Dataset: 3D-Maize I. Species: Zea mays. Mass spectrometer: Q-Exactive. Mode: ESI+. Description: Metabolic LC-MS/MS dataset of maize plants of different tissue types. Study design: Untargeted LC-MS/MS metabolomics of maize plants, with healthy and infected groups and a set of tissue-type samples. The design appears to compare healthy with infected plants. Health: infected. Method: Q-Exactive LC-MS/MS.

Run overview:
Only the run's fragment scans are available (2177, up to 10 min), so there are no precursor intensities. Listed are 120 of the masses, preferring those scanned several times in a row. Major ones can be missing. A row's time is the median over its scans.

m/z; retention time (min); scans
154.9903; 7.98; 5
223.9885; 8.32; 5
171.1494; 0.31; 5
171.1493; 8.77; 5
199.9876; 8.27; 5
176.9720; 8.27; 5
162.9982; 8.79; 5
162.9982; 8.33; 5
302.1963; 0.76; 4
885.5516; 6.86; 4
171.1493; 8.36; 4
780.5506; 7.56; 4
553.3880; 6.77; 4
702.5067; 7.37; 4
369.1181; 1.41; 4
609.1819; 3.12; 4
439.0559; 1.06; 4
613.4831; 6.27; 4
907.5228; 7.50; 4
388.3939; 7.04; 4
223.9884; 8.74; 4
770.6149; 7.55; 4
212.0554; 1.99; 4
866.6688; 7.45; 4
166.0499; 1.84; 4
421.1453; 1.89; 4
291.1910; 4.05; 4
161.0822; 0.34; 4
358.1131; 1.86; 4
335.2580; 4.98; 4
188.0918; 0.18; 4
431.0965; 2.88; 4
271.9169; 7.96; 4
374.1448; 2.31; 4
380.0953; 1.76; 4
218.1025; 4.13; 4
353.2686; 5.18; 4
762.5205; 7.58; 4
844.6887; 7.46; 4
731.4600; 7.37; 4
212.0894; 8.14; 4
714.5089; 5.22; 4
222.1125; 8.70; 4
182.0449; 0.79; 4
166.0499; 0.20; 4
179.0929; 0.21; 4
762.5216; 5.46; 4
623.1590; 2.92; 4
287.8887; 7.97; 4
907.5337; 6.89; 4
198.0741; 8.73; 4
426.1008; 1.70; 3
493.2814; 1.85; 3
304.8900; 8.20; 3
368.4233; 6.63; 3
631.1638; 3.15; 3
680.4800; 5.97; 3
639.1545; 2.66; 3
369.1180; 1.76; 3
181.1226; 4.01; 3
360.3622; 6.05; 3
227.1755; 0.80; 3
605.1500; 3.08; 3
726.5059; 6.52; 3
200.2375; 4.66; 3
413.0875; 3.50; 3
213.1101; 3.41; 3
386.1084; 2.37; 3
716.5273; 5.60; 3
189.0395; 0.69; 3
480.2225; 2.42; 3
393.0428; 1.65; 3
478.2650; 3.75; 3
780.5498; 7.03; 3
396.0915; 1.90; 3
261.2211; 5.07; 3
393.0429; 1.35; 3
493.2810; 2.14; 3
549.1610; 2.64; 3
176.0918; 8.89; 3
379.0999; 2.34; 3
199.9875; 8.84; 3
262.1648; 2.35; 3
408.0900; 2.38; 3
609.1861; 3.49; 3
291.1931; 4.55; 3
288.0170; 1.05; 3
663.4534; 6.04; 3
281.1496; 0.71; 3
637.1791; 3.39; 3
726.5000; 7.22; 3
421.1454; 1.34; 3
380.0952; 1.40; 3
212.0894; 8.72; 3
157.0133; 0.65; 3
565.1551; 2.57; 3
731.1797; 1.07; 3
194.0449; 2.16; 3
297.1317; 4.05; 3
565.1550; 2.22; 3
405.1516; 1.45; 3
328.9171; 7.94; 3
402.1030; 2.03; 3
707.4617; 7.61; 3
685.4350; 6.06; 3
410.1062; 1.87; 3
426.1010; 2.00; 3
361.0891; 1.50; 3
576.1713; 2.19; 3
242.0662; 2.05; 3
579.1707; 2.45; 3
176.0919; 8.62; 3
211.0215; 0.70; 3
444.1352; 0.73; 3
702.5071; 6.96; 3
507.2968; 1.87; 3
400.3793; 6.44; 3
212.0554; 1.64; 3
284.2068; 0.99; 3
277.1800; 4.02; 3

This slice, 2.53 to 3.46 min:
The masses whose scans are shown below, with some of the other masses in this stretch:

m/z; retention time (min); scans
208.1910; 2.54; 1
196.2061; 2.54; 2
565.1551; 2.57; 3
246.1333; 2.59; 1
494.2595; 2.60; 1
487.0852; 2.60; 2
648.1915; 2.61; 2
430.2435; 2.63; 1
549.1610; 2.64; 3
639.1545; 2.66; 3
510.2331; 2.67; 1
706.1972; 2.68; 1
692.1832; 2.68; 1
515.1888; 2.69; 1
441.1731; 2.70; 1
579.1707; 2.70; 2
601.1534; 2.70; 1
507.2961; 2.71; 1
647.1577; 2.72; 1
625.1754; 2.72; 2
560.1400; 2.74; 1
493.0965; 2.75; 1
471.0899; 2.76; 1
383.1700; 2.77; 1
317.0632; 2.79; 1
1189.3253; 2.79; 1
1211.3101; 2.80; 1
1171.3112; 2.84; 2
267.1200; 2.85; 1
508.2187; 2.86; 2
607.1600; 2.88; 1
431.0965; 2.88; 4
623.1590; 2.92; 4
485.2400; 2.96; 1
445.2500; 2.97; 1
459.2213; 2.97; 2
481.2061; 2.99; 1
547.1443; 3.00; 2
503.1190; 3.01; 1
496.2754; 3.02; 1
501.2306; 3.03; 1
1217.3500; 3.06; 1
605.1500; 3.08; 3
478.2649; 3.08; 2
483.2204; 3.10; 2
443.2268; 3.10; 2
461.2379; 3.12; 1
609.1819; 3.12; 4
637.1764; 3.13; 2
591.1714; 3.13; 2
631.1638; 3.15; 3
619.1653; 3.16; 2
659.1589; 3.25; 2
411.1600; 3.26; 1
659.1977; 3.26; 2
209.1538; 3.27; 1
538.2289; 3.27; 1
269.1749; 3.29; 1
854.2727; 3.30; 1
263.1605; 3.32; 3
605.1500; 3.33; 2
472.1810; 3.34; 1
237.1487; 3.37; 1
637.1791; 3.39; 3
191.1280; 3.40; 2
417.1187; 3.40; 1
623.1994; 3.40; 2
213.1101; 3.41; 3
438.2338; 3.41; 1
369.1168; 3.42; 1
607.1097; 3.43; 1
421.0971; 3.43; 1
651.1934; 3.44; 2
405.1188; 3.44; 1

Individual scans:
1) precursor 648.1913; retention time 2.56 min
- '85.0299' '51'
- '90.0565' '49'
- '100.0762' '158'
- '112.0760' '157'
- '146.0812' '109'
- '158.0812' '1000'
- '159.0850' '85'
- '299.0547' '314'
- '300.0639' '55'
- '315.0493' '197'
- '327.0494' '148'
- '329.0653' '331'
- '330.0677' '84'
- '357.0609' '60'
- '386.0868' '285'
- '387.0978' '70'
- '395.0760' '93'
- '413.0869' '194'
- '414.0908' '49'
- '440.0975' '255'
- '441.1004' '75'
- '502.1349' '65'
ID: By mass alone: 146.0812 C6H12NO3+, 112.0760 C6H10NO+, 100.0762 C5H10NO+.

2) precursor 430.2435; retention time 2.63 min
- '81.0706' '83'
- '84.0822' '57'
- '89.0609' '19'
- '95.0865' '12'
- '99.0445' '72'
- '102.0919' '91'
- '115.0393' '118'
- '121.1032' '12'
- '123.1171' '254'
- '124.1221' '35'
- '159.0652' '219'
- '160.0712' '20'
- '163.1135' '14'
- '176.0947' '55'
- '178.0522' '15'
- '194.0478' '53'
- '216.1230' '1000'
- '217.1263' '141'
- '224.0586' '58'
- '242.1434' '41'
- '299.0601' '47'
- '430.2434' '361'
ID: Likely COC(=O)CCC(=O)OCCN1C(C)(C)CC(OC(=O)CCC(=O)OC)CC1(C)C (C21H35NO8, [M+H]+). Class: Carboxylic acids and derivatives.
Fragment ions: 81.0706 C6H9+ | 99.0445 C5H7O2+ | 102.0919 C5H12NO+ | 115.0393 C5H7O3+ | 123.1171 C9H15+ | 159.0652 C7H11O4+ | 216.1230 C10H18NO4+ | 430.2434 precursor
Possible structures for C21H35NO8 [M+H]+ (probability): 0.77 COC(=O)CCC(=O)OCCN1C(C)(C)CC(OC(=O)CCC(=O)OC)CC1(C)C | 0.23 not listed

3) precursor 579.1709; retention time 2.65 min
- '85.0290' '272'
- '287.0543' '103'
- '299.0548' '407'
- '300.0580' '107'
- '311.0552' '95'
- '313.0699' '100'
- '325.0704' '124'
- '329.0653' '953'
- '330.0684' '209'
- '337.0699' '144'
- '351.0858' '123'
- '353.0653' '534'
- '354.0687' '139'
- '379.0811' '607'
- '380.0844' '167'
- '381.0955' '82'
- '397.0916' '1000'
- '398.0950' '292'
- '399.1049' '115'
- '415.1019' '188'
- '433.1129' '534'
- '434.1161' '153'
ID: Tentatively CC1OC(OC2C(c3c(O)cc4oc(-c5ccc(O)c(O)c5)cc(=O)c4c3O)OC(C)C(O)C2O)C(O)C(O)C1O or a related isomer (C27H30O14, [M+H]+). Class: Flavonoids.
Fragment ions: 85.0290 C4H5O2+ | 299.0548 C16H11O6+ | 311.0552 C17H11O6+ | 325.0704 C18H13O6+ | 329.0653 C17H13O7+ | 337.0699 C19H13O6+ | 351.0858 C20H15O6+ | 353.0653 C19H13O7+ | 397.0916 C21H17O8+ | 415.1019 C21H19O9+ | 433.1129 C21H21O10+
Possible structures for C27H30O14 [M+H]+ (probability): 0.10 CC1OC(OC2C(c3c(O)cc4oc(-c5ccc(O)c(O)c5)cc(=O)c4c3O)OC(C)C(O)C2O)C(O)C(O)C1O | 0.90 not listed

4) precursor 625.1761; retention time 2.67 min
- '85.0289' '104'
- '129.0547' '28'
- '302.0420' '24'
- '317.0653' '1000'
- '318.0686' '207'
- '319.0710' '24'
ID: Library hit: isorhamnetin-3-O-rutinoside; C28H32O16; [M+H]+; COc1cc(-c2oc3cc(O)cc(O)c3c(=O)c2OC2OC(COC3OC(C)C(O)C(O)C3O)C(O)C(O)C2O)ccc1O. The spectrum does not separate it from Isorhamnetin 3-O-neohesperidoside (COc1cc(-c2oc3cc(O)cc(O)c3c(=O)c2OC2OC(CO)C(O)C(O)C2OC2OC(C)C(O)C(O)C2O)ccc1O). (Flavonoids).
Fragment ions: 85.0289 C4H5O2+ | 129.0547 C6H9O3+ | 317.0653 C16H13O7+

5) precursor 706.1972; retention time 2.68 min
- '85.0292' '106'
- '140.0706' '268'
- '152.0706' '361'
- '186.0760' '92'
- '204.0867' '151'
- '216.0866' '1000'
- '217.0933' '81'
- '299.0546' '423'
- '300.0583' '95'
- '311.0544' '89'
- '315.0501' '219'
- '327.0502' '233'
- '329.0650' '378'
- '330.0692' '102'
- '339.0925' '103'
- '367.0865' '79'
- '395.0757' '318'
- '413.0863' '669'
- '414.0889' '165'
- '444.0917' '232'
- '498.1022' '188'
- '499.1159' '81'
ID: Best ion formula, uncertain: C32H36NO17+.
Fragment ions: 85.0292 C4H5O2+ | 140.0706 C7H10NO2+ | 152.0706 C8H10NO2+ | 186.0760 C8H12NO4+ | 204.0867 C8H14NO5+ | 216.0866 C9H14NO5+ | 299.0546 C16H11O6+ | 311.0544 C17H11O6+ | 315.0501 C16H11O7+ | 327.0502 C17H11O7+ | 329.0650 C17H13O7+ | 339.0925 C12H19O11+ | 367.0865 C13H19O12+ | 395.0757 C21H15O8+ | 413.0863 C21H17O9+ | 444.0917 C21H18NO10+

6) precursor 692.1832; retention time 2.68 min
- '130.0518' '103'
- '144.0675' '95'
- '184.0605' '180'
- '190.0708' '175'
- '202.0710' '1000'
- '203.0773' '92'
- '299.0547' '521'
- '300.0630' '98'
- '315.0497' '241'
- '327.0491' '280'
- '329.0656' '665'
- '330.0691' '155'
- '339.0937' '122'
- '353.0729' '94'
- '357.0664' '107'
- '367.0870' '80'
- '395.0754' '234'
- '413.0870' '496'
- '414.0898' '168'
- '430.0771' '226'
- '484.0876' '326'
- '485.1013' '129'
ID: Best ion formula, uncertain: C31H34NO17+.
Fragment ions: 184.0605 C8H10NO4+ | 190.0708 C7H12NO5+ | 202.0710 C8H12NO5+ | 299.0547 C16H11O6+ | 315.0497 C16H11O7+ | 329.0656 C17H13O7+ | 339.0937 C12H19O11+ | 353.0729 C12H17O12+ | 357.0664 C11H17O13+ | 367.0870 C13H19O12+ | 395.0754 C21H15O8+ | 413.0870 C21H17O9+ | 430.0771 C20H16NO10+ | 484.0876 C23H18NO11+ | 485.1013 C16H23NO16+•

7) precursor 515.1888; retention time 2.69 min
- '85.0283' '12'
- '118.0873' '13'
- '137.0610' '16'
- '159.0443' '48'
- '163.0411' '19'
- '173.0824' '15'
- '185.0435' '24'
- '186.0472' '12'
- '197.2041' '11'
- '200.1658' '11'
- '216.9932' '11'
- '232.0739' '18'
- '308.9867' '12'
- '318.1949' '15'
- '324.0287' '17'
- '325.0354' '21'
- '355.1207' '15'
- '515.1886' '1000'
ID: Best ion formula, uncertain: C25H32NaO10+. A better scan would help confirm this.

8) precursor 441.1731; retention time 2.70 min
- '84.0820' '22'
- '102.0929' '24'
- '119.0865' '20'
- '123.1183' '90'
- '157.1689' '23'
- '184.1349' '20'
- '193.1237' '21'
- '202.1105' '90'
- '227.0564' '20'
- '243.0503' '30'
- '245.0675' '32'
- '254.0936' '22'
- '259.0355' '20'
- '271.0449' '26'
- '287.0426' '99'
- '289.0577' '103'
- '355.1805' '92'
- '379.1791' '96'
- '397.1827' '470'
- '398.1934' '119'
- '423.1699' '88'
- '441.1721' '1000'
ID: The ion is C19H30NaO10+. A better scan would help confirm this.

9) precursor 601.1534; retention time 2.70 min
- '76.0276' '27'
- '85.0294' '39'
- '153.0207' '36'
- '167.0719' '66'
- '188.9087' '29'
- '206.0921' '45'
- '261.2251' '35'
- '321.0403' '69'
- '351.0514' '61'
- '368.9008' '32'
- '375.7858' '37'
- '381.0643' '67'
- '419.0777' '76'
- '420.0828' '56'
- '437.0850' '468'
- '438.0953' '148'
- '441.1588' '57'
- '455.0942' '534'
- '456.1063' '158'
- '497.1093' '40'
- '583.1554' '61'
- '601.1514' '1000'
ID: Elutes with scan 3, and the two masses fit one molecule, C27H30O14, as [M+H]+ there and [M+Na]+ here. The ion is then C27H30NaO14+.
Fragment ions: 85.0294 C4H5O2+ | 351.0514 C19H11O7+ | 381.0643 C11H18NaO13+ | 420.0828 C21H17NaO8+• | 437.0850 C21H18NaO9+ | 455.0942 C21H20NaO10+ | 456.1063 C23H20O10+• | 497.1093 C25H21O11+ | 601.1514 precursor
Possible structures for C27H30O14 [M+Na]+ (probability): 0.16 CC1OC(OC2C(c3c(O)cc4oc(-c5ccc(O)c(O)c5)cc(=O)c4c3O)OC(C)C(O)C2O)C(O)C(O)C1O | 0.84 not listed

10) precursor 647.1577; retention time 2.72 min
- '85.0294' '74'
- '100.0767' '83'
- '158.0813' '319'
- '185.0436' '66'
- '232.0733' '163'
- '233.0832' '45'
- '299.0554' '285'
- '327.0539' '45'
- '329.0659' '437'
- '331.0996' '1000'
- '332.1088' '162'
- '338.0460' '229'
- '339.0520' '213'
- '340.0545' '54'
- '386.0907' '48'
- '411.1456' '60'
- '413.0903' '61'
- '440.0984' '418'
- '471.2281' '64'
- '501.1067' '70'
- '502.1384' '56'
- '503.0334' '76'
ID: Comes out with scan 4, and together they fit one molecule, C28H32O16, as [M+H]+ there and [M+Na]+ here. Likely isorhamnetin-3-O-rutinoside, COc1cc(-c2oc3cc(O)cc(O)c3c(=O)c2OC2OC(COC3OC(C)C(O)C(O)C3O)C(O)C(O)C2O)ccc1O or a close isomer (C28H32O16, [M+Na]+). Class: Flavonoids.
Fragment ions: 85.0294 C4H5O2+ | 232.0733 C13H12O4+• | 299.0554 C16H11O6+ | 327.0539 C8H16NaO12+ | 329.0659 C17H13O7+ | 331.0996 C12H20NaO9+ | 339.0520 C18H11O7+ | 411.1456 C23H23O7+ | 413.0903 C12H22NaO14+

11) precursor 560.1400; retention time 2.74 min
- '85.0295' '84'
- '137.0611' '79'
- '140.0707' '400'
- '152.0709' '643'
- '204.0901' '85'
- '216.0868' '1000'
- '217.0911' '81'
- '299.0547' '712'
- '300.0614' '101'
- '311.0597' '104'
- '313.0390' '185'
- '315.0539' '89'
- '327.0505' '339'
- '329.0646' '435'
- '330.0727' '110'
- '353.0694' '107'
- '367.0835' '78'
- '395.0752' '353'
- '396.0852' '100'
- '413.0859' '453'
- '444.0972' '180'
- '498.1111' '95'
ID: Best ion formula, uncertain: C26H26NO13+.
Fragment ions: 85.0295 C4H5O2+ | 140.0707 C7H10NO2+ | 152.0709 C8H10NO2+ | 216.0868 C9H14NO5+ | 299.0547 C16H11O6+ | 327.0505 C17H11O7+ | 330.0727 C17H14O7+• | 367.0835 C20H15O7+ | 396.0852 C21H16O8+• | 413.0859 C21H17O9+

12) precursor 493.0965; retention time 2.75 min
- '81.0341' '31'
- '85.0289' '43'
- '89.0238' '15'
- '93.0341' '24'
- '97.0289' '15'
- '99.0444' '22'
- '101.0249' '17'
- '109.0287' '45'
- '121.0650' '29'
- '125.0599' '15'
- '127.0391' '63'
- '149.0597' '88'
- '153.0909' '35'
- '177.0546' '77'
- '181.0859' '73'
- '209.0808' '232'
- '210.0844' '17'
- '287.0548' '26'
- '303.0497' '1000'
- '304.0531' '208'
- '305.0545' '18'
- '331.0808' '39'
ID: C22H21O13+; most likely C22H20O13 as [M+H]+. No structure assigned.
Fragment ions: 85.0289 C4H5O2+ | 109.0287 C6H5O2+ | 127.0391 C6H7O3+ | 149.0597 C9H9O2+ | 177.0546 C10H9O3+ | 181.0859 C10H13O3+ | 209.0808 C11H13O4+ | 303.0497 C15H11O7+
Possible structures for C22H20O13 [M+H]+ (probability): 0.06 O=COCC1OC(Oc2c(-c3ccc(O)c(O)c3)oc3cc(O)cc(O)c3c2=O)C(O)C(O)C1O (in silico) | 0.04 O=CC1(Oc2c(-c3ccc(O)c(O)c3)oc3cc(O)cc(O)c3c2=O)OC(CO)C(O)C(O)C1O | 0.90 not listed

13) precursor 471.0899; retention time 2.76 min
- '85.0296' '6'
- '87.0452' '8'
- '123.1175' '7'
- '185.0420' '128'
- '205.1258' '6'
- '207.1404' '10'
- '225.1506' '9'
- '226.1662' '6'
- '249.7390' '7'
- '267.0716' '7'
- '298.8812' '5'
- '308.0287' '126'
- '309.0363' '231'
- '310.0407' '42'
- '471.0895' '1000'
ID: Likely Kaempferol-3-O-glucoside, O=c1c(OC2OC(CO)C(O)C(O)C2O)c(-c2ccc(O)cc2)oc2cc(O)cc(O)c12 or a close isomer (C21H20O11, [M+Na]+). Class: Flavonoids.
Fragment ions: 185.0420 C6H10NaO5+ | 308.0287 C15H9NaO6+• | 309.0363 C15H10NaO6+ | 471.0895 precursor

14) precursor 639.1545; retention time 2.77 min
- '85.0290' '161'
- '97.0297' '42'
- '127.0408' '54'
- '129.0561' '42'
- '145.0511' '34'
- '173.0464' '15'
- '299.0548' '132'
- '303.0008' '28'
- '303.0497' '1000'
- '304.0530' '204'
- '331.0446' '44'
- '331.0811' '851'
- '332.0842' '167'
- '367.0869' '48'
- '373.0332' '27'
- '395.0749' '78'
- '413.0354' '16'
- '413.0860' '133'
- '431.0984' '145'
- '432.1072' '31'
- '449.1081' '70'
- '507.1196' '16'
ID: C28H31O17+; most likely C28H30O17 as [M+H]+. No structure assigned. Class: Flavonoids. A better scan would help confirm this.
Fragment ions: 85.0290 C4H5O2+ | 299.0548 C16H11O6+ | 303.0497 C15H11O7+ | 331.0446 C16H11O8+ | 331.0811 C17H15O7+ | 367.0869 C13H19O12+ | 413.0860 C21H17O9+ | 431.0984 C21H19O10+ | 449.1081 C21H21O11+

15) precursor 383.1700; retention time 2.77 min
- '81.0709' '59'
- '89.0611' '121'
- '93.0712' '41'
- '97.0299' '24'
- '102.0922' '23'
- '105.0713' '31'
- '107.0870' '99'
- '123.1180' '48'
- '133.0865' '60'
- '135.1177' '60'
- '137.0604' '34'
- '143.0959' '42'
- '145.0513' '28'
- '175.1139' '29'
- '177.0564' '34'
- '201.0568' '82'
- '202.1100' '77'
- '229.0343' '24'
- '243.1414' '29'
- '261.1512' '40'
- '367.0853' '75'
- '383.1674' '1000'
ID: By mass alone: 145.0513 C7H5N4+, 137.0604 C8H9O2+, 135.1177 C10H15+, 133.0865 C6H13O3+, 102.0922 C5H12NO+. Often a marker: 133.0865 (polyethylene glycol unit); isomers are possible.

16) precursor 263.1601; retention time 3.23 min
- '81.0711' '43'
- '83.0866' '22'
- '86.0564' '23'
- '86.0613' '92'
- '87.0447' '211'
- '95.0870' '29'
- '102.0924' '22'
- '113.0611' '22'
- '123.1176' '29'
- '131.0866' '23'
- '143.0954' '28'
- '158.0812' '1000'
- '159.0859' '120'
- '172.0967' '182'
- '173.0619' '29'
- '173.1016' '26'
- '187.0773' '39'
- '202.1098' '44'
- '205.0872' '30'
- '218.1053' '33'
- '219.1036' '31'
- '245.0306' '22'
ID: Best ion formula, uncertain: C11H23N2O5+. Another ion of the same compound would help confirm this.
Fragment ions: 87.0447 C4H7O2+ | 158.0812 C7H12NO3+ | 172.0967 C8H14NO3+

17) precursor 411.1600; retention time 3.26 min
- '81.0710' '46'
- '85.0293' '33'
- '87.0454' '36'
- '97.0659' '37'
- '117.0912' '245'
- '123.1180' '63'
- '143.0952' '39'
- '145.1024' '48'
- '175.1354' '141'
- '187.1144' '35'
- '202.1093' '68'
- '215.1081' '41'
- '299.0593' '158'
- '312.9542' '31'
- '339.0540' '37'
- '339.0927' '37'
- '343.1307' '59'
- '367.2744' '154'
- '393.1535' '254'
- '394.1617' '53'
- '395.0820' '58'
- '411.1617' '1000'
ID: By mass alone: 117.0912 C6H13O2+, 85.0293 C4H5O2+.

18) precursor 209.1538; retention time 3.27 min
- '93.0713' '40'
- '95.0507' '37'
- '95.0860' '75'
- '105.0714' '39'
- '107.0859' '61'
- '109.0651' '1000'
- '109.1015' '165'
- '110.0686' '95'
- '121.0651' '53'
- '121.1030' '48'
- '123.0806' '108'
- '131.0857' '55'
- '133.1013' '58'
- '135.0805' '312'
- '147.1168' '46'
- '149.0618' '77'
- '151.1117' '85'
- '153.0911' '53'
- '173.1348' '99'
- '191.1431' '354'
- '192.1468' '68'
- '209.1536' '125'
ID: C13H21O2+; most likely C13H20O2 as [M+H]+. No structure assigned.
Fragment ions: 95.0860 C7H11+ | 107.0859 C8H11+ | 109.0651 C7H9O+ | 109.1015 C8H13+ | 121.0651 C8H9O+ | 123.0806 C8H11O+ | 131.0857 C10H11+ | 133.1013 C10H13+ | 135.0805 C9H11O+ | 147.1168 C11H15+ | 151.1117 C10H15O+ | 153.0911 C9H13O2+ | 191.1431 C13H19O+ | 209.1536 precursor

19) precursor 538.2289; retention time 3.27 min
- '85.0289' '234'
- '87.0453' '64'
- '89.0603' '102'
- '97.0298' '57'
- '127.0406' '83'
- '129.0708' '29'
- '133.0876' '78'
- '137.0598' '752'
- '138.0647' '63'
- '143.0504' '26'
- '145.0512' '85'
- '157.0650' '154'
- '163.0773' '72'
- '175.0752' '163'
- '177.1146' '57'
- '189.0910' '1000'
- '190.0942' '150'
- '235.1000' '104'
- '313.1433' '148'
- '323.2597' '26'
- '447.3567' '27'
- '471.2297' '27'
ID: C26H36NO11+; most likely C26H32O11 as [M+NH4]+. No structure assigned.
Fragment ions: 85.0289 C4H5O2+ | 89.0603 C4H9O2+ | 137.0598 C8H9O2+ | 157.0650 C11H9O+ | 175.0752 C11H11O2+ | 189.0910 C12H13O2+ | 235.1000 C16H13NO+• | 313.1433 C19H21O4+
Possible structures for C26H32O11 [M+NH4]+ (probability): 0.19 Symplocosin, COc1cc(C2OCC3C(c4ccc(OC5OC(CO)C(O)C(O)C5O)c(OC)c4)OCC23)ccc1O | 0.11 Matairesinoside, COc1cc(CC2COC(=O)C2Cc2ccc(OC3OC(CO)C(O)C(O)C3O)c(OC)c2)ccc1O | 0.05 Styraxlignolide d, COc1cc(CC2C(=O)OCC2Cc2ccc(OC3OC(CO)C(O)C(O)C3O)c(OC)c2)ccc1O | 0.65 not listed

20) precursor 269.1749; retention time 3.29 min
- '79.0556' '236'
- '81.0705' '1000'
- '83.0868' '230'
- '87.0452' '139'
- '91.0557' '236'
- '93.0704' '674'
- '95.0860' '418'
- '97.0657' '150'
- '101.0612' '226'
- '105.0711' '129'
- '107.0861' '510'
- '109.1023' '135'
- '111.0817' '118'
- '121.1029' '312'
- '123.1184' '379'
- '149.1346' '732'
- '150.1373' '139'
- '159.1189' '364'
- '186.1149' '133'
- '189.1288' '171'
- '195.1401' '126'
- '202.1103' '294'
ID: Mass differences fit C6H10O4 to 123.1184. By mass alone: 107.0861 C8H11+, 97.0657 C6H9O+, 95.0860 C7H11+, 93.0704 C7H9+, 81.0705 C6H9+.

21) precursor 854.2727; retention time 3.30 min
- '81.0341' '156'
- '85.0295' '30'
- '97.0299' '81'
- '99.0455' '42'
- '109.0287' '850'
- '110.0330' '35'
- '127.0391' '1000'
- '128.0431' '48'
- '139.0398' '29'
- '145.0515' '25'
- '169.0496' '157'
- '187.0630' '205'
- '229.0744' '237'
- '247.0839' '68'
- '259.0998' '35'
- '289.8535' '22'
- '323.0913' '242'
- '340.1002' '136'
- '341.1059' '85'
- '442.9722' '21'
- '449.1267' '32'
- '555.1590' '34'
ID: Best ion formula, uncertain: C38H48NO21+.
Fragment ions: 81.0341 C5H5O+ | 109.0287 C6H5O2+ | 127.0391 C6H7O3+ | 169.0496 C8H9O4+ | 187.0630 C11H9NO2+• | 229.0744 C13H11NO3+• | 323.0913 C19H15O5+

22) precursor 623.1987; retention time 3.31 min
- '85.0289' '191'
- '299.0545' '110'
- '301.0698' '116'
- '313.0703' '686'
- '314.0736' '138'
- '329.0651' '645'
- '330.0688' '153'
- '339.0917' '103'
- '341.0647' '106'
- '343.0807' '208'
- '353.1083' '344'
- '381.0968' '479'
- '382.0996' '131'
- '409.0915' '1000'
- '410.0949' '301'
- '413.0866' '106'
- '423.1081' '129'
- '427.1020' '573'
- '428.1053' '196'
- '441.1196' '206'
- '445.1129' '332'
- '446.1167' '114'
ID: C29H35O15+; most likely C29H34O15 as [M+H]+. No structure assigned.
Fragment ions: 85.0289 C4H5O2+ | 299.0545 C16H11O6+ | 313.0703 C17H13O6+ | 329.0651 C17H13O7+ | 339.0917 C12H19O11+ | 343.0807 C18H15O7+ | 353.1083 C13H21O11+ | 381.0968 C21H17O7+ | 413.0866 C21H17O9+ | 427.1020 C22H19O9+ | 441.1196 C23H21O9+ | 445.1129 C22H21O10+

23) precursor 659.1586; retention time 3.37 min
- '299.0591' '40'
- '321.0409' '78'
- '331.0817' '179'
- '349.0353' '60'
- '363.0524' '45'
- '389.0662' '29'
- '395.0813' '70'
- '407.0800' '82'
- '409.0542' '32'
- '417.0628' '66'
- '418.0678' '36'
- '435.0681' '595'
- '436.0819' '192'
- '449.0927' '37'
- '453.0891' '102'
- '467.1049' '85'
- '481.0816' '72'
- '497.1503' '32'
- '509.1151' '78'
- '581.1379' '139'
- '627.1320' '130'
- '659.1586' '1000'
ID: C29H32NaO16+; most likely C29H32O16 as [M+Na]+. No structure assigned.
Fragment ions: 299.0591 C7H16NaO11+ | 331.0817 C17H15O7+ | 363.0524 C20H11O7+ | 407.0800 C13H20NaO13+ | 409.0542 C19H14NaO9+ | 435.0681 C21H16NaO9+ | 436.0819 C14H21NaO14+• | 453.0891 C16H21O15+ | 467.1049 C17H23O15+ | 509.1151 C19H25O16+ | 627.1320 C28H28NaO15+ | 659.1586 precursor

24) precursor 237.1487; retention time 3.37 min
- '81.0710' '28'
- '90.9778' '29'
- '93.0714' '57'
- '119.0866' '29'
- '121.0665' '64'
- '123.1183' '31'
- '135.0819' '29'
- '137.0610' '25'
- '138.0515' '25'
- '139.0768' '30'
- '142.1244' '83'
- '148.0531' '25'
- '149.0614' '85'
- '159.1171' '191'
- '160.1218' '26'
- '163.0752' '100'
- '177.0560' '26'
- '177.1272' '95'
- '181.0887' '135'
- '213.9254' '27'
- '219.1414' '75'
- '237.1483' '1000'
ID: The ion is C14H21O3+. A better scan would help confirm this.

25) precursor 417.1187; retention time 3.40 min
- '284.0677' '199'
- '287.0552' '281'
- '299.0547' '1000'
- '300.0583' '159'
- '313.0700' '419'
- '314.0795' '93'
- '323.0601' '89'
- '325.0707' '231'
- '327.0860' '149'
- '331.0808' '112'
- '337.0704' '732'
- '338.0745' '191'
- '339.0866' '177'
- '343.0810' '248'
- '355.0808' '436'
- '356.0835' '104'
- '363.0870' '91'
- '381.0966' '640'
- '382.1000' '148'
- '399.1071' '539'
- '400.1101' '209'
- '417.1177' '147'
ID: Tentatively CC1OC(c2c(O)cc(O)c3c(=O)cc(-c4ccc(O)c(O)c4)oc23)CC(O)C1O or a related isomer (C21H20O9, [M+H]+). Class: Flavonoids.
Fragment ions: 284.0677 C16H12O5+• | 287.0552 C15H11O6+ | 299.0547 C16H11O6+ | 313.0700 C17H13O6+ | 325.0707 C18H13O6+ | 327.0860 C18H15O6+ | 331.0808 C17H15O7+ | 337.0704 C19H13O6+ | 339.0866 C19H15O6+ | 343.0810 C18H15O7+ | 355.0808 C19H15O7+ | 363.0870 C21H15O6+ | 381.0966 C21H17O7+ | 399.1071 C21H19O8+ | 417.1177 precursor
Possible structures for C21H20O9 [M+H]+ (probability): 0.06 CC1OC(c2c(O)cc(O)c3c(=O)cc(-c4ccc(O)c(O)c4)oc23)CC(O)C1O | 0.04 CC1OC(c2c(O)cc3oc(-c4ccc(O)c(O)c4)cc(=O)c3c2O)CC(O)C1O | 0.90 not listed

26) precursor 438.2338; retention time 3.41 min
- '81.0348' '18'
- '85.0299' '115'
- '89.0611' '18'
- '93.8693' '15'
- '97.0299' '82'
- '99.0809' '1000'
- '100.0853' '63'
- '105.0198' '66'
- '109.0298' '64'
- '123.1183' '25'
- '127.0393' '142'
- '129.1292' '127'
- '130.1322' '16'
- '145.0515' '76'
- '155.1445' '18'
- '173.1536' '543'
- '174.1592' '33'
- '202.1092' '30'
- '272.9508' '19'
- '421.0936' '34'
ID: By mass alone: 127.0393 C6H7O3+, 99.0809 C6H11O+.

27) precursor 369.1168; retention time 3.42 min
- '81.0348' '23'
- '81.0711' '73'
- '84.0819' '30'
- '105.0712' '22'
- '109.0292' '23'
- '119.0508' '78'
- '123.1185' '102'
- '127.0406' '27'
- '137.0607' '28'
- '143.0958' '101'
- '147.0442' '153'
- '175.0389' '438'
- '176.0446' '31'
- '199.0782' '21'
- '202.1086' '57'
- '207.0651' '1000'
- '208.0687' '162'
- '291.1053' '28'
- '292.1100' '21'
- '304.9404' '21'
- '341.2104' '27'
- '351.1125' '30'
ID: Mass differences fit C6H10O5 to 207.0651. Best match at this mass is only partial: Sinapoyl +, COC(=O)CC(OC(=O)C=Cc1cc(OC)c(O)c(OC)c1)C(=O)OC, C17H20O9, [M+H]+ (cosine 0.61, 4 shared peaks).

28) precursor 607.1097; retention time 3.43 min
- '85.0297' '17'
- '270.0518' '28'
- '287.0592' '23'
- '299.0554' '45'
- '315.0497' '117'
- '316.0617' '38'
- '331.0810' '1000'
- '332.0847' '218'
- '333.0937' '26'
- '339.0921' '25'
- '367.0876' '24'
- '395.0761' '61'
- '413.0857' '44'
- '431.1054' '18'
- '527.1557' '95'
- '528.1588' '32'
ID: Formula candidates: C27H27O14S+ 0.10.

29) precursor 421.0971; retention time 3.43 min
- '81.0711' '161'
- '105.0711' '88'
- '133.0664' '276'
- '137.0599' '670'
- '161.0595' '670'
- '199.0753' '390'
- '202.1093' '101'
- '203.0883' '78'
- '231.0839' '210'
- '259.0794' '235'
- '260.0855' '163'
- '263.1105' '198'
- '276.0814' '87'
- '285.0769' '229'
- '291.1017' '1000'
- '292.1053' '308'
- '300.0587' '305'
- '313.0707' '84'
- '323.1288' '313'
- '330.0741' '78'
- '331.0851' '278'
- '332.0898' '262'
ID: Best ion formula, uncertain: C20H21O8S+.
Fragment ions: 105.0711 C8H9+ | 137.0599 C8H9O2+ | 161.0595 C10H9O2+ | 199.0753 C13H11O2+ | 231.0839 C14H15OS+ | 259.0794 C15H15O2S+ | 285.0769 C16H13O5+ | 291.1017 C19H15O3+ | 313.0707 C17H13O6+ | 323.1288 C20H19O4+ | 332.0898 C17H16O7+•

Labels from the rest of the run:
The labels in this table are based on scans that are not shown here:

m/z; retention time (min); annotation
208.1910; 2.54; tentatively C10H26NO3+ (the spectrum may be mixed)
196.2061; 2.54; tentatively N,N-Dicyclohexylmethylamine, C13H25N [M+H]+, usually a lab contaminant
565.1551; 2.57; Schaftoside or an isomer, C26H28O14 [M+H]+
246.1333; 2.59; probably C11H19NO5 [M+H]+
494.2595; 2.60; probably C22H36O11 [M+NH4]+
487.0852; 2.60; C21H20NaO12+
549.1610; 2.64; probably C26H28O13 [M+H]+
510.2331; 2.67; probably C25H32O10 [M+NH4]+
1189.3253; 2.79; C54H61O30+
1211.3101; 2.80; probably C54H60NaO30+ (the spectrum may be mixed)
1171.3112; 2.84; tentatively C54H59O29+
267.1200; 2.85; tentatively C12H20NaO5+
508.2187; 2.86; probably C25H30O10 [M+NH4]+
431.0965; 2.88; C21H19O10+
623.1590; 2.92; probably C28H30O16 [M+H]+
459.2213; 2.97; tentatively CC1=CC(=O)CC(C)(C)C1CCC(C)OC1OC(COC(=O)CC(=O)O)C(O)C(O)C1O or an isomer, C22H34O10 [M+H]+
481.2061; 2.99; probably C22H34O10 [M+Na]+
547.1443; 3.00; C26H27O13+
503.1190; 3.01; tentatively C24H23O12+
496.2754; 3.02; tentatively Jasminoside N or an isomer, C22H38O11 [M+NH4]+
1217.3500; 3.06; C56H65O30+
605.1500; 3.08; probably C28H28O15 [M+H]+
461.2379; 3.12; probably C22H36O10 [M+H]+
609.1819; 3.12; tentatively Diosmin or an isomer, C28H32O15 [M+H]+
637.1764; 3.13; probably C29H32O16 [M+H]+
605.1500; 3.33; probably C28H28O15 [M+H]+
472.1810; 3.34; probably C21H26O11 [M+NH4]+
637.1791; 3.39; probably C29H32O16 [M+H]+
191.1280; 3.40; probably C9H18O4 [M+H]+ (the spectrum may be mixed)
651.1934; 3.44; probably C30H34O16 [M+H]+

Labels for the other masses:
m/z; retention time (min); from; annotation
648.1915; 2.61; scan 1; unknown
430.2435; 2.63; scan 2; likely COC(=O)CCC(=O)OCCN1C(C)(C)CC(OC(=O)CCC(=O)OC)CC1(C)C, C21H35NO8 [M+H]+, usually a lab contaminant
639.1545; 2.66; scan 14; probably C28H30O17 [M+H]+
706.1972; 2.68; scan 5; tentatively C32H36NO17+
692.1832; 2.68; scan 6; tentatively C31H34NO17+
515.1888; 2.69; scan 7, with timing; probably [M+Na]+ of the molecule that gives 510.2331 (C25H32O10)
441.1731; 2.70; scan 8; probably C19H30NaO10+
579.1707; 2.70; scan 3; tentatively CC1OC(OC2C(c3c(O)cc4oc(-c5ccc(O)c(O)c5)cc(=O)c4c3O)OC(C)C(O)C2O)C(O)C(O)C1O or an isomer, C27H30O14 [M+H]+
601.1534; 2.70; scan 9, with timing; probably [M+Na]+ of the molecule that gives 579.1707 (C27H30O14)
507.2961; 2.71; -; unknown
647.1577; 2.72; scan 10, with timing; probably [M+Na]+ of the molecule that gives 625.1754 (putatively isorhamnetin-3-O-rutinoside or an isomer)
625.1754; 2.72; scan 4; putatively isorhamnetin-3-O-rutinoside or an isomer, C28H32O16 [M+H]+
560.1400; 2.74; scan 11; tentatively C26H26NO13+
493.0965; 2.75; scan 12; probably C22H20O13 [M+H]+
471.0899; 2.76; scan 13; likely Kaempferol-3-O-glucoside or an isomer, C21H20O11 [M+Na]+
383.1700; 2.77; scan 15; unknown
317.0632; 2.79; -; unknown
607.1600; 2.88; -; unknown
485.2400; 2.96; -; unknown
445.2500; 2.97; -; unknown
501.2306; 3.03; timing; probably [M+Na]+ of the molecule that gives 496.2754 (tentatively Jasminoside N or an isomer)
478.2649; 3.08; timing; probably [M+NH4]+ of the molecule that gives 461.2379 (C22H36O10)
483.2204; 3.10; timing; probably [M+Na]+ of the molecule that gives 461.2379 (C22H36O10)
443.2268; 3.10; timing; probably [M+H-H2O]+ of the molecule that gives 461.2379 (C22H36O10)
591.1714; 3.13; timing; probably [M+H-H2O]+ of the molecule that gives 609.1819 (tentatively Diosmin or an isomer)
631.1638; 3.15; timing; probably [M+Na]+ of the molecule that gives 609.1819 (tentatively Diosmin or an isomer)
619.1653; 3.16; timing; probably [M+H-H2O]+ of the molecule that gives 637.1764 (C29H32O16)
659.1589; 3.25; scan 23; probably C29H32O16 [M+Na]+
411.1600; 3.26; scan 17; unknown
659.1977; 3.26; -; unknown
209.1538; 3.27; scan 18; probably C13H20O2 [M+H]+
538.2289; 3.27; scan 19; probably C26H32O11 [M+NH4]+
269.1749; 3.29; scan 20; unknown
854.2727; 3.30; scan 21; tentatively C38H48NO21+
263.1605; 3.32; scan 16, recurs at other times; tentatively C11H23N2O5+ (perhaps background, or a peak's tail)
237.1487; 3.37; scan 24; probably C14H21O3+
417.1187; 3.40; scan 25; tentatively CC1OC(c2c(O)cc(O)c3c(=O)cc(-c4ccc(O)c(O)c4)oc23)CC(O)C1O or an isomer, C21H20O9 [M+H]+
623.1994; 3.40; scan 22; probably C29H34O15 [M+H]+
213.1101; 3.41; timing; probably [M+Na]+ of the molecule that gives 191.1280 (C9H18O4)
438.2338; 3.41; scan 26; unknown
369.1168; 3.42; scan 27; unknown
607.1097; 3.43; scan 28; unknown
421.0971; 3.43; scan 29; tentatively C20H21O8S+
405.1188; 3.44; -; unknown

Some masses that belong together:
- At 2.67 min, 2 masses probably come from one molecule, C25H32O10: 510.2331 [M+NH4]+ and 515.1888 [M+Na]+.
- At 2.70 min, 2 masses probably come from one molecule, tentatively CC1OC(OC2C(c3c(O)cc4oc(-c5ccc(O)c(O)c5)cc(=O)c4c3O)OC(C)C(O)C2O)C(O)C(O)C1O or an isomer (C27H30O14): 579.1707 [M+H]+ and 601.1534 [M+Na]+.
- At 2.72 min, 2 masses probably come from one molecule, putatively isorhamnetin-3-O-rutinoside or an isomer (C28H32O16): 625.1754 [M+H]+ and 647.1577 [M+Na]+.
- At 3.02 min, 2 masses probably come from one molecule, tentatively Jasminoside N or an isomer (C22H38O11): 496.2754 [M+NH4]+ and 501.2306 [M+Na]+.
- At 3.12 min, 4 masses probably come from one molecule, C22H36O10: 461.2379 [M+H]+, 483.2204 [M+Na]+, 478.2649 [M+NH4]+ and 443.2268 [M+H-H2O]+.
- At 3.12 min, 3 masses probably come from one molecule, tentatively Diosmin or an isomer (C28H32O15): 609.1819 [M+H]+, 631.1638 [M+Na]+ and 591.1714 [M+H-H2O]+.
- At 3.13 min, 2 masses probably come from one molecule, C29H32O16: 637.1764 [M+H]+ and 619.1653 [M+H-H2O]+.
- At 3.40 min, 2 masses probably come from one molecule, C9H18O4: 191.1280 [M+H]+ and 213.1101 [M+Na]+.